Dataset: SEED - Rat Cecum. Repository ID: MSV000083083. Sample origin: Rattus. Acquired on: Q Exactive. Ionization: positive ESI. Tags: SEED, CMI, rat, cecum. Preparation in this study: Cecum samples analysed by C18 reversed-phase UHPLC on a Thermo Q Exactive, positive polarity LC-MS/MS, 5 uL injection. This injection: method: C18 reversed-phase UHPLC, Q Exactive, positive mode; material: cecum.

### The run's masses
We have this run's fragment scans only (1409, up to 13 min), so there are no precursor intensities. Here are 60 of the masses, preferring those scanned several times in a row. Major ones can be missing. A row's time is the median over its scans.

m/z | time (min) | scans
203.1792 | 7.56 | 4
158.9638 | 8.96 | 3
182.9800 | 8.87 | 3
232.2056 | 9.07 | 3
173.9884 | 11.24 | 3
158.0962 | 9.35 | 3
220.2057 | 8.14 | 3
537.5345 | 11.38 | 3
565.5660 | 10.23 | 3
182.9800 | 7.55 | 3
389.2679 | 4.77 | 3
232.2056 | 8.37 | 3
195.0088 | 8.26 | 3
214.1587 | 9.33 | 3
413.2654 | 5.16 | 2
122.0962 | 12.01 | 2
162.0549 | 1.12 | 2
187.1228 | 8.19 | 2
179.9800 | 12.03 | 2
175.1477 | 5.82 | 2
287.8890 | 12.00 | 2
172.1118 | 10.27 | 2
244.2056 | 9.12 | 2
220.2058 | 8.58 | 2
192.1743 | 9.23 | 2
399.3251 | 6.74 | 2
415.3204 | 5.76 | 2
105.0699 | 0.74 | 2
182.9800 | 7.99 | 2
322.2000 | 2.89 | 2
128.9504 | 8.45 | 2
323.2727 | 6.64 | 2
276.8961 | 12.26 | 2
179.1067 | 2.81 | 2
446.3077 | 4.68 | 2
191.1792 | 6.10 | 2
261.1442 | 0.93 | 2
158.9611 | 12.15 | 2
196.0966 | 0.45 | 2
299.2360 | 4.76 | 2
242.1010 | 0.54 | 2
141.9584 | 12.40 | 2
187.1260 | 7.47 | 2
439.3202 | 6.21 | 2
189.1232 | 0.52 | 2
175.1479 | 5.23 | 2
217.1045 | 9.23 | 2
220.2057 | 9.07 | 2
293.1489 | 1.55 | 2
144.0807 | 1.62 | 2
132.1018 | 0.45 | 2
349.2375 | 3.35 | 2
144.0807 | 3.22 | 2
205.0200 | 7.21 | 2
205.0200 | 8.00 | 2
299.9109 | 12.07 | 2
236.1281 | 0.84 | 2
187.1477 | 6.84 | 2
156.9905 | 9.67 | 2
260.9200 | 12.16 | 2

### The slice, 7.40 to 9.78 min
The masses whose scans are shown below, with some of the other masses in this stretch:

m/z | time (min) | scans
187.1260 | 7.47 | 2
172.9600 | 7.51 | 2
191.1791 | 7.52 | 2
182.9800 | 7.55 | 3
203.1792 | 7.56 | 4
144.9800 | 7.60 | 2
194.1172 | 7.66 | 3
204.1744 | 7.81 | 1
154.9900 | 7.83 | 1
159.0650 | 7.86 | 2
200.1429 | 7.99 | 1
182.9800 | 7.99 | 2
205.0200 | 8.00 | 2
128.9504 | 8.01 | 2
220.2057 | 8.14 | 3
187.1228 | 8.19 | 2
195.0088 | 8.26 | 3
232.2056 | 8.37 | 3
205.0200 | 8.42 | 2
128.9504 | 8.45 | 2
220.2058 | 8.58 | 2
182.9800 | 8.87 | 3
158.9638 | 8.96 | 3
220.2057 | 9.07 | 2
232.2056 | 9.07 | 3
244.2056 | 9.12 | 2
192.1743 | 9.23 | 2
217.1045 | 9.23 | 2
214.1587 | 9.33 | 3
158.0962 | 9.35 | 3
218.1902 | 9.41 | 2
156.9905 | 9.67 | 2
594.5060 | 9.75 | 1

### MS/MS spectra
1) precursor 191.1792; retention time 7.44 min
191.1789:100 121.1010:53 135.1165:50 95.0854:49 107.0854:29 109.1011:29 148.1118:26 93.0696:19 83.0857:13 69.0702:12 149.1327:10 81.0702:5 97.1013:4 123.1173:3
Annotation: The ion is C14H23+. (p = 1.00).
Peaks: 191.1789 = precursor | 149.1327 = C11H17+ (C3H6 lost) | 135.1165 = C10H15+ (C4H8 lost) | 123.1173 = C9H15+ (C5H8 lost) | 121.1010 = C9H13+ (C5H10 lost) | 109.1011 = C8H13+ (C6H10 lost) | 107.0854 = C8H11+ (C6H12 lost) | 97.1013 = C7H13+ (C7H10 lost) | 95.0854 = C7H11+ (C7H12 lost) | 93.0696 = C7H9+ (C7H14 lost) | 83.0857 = C6H11+ | 81.0702 = C6H9+ | 69.0702 = C5H9+

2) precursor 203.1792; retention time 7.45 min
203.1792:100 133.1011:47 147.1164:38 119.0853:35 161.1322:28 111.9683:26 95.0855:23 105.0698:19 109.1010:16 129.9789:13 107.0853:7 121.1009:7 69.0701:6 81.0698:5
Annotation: The ion is C15H23+. (p = 1.00).
Peaks: 203.1792 = precursor | 161.1322 = C12H17+ (C3H6 lost) | 147.1164 = C11H15+ (C4H8 lost) | 133.1011 = C10H13+ (C5H10 lost) | 121.1009 = C9H13+ (C6H10 lost) | 119.0853 = C9H11+ (C6H12 lost) | 109.1010 = C8H13+ (C7H10 lost) | 107.0853 = C8H11+ (C7H12 lost) | 105.0698 = C8H9+ (C7H14 lost) | 95.0855 = C7H11+ | 81.0698 = C6H9+ | 69.0701 = C5H9+

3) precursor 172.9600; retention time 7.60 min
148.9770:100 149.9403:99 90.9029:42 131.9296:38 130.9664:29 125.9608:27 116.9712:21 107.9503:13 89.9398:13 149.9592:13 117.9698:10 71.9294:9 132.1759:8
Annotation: Reads as inorganic or metal-containing ion. (p = 0.80)

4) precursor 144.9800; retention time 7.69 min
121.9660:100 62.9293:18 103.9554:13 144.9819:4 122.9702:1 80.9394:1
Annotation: Reads as inorganic or metal-containing ion. This scan alone may not settle the call. (p = 0.78)

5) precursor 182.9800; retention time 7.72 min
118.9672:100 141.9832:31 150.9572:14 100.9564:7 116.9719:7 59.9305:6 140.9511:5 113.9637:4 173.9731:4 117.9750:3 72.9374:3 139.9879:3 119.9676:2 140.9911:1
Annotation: Reads as inorganic or metal-containing ion. (p = 0.80)

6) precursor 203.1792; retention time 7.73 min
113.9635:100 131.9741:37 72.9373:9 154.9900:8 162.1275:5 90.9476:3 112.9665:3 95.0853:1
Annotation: The ion is C15H23+. This scan alone may not settle the call. Much of the strong signal is not assigned to this ion.

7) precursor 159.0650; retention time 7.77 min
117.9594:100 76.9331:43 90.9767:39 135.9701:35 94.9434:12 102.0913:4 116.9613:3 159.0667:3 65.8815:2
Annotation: Reads as inorganic or metal-containing ion. (p = 0.80)

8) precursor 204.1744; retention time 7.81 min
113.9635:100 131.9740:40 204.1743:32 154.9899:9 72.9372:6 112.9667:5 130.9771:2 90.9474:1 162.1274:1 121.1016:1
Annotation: Tentative composition C14H22N+. This ion alone may not settle the call. Much of the strong signal is not assigned to this ion.

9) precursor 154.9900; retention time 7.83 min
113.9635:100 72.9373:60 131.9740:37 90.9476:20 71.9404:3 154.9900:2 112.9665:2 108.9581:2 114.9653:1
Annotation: Reads as inorganic or metal-containing ion. (p = 0.80)

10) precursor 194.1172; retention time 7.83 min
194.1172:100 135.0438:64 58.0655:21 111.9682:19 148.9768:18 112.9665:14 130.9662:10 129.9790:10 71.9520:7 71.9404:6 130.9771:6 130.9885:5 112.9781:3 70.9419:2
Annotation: C11H16NO2+; most likely C11H16NO2 as [M]+. No structure assigned. (p = 0.75).
Ranked candidates for C11H16NO2 [M]+: (4-carboxyphenyl)methyl-trimethylazanium, C[N+](C)(C)Cc1ccc(C(=O)O)cc1: 0.53 | something else: 0.47
Peaks: 194.1172 = precursor | 135.0438 = C8H7O2+ (C3H9N lost) | 58.0655 = C3H8N+

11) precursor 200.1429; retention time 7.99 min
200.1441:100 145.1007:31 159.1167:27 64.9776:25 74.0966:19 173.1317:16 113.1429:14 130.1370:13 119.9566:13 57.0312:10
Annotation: Tentative composition C14H18N+. (p = 0.83).
Peaks: 200.1441 = precursor | 173.1317 = C13H17+ (HCN lost) | 159.1167 = C12H15+ (C2H3N lost) | 145.1007 = C11H13+ (C3H5N lost) | 74.0966 = C4H12N+

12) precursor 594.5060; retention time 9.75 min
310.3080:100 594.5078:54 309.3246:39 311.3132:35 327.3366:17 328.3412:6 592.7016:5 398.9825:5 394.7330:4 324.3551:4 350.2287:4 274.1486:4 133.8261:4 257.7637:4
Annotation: The ion is C34H69NNaO5+. This ion alone may not settle the call.

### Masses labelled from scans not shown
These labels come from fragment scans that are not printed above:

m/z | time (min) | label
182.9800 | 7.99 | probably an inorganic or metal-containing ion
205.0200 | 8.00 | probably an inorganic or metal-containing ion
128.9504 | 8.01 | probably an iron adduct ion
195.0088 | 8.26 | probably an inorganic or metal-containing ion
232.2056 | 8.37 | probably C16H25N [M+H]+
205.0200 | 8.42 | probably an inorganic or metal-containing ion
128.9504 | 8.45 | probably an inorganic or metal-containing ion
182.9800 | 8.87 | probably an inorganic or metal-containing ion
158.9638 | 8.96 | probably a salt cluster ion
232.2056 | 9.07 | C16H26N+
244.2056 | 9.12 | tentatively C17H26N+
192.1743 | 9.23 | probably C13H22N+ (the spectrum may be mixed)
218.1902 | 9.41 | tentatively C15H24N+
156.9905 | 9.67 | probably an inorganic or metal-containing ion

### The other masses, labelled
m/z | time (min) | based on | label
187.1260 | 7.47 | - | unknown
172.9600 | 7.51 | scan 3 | probably an inorganic or metal-containing ion
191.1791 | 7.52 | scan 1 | C14H23+
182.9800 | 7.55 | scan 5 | probably an inorganic or metal-containing ion
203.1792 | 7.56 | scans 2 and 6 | C15H23+
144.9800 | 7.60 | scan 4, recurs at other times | probably an inorganic or metal-containing ion (perhaps background, or a peak's tail)
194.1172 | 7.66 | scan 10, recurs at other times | probably C11H16NO2 [M]+ (perhaps background, or a peak's tail)
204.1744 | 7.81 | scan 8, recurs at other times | tentatively C14H22N+ (the spectrum may be mixed) (perhaps background, or a peak's tail)
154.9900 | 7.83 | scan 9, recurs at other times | probably an inorganic or metal-containing ion (perhaps background, or a peak's tail)
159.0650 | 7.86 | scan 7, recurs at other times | probably an inorganic or metal-containing ion (perhaps background, or a peak's tail)
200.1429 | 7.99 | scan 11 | tentatively C14H18N+
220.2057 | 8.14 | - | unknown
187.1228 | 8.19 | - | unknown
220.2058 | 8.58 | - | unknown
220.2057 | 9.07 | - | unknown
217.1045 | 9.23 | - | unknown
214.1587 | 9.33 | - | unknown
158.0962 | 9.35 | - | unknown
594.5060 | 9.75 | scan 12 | probably C34H69NNaO5+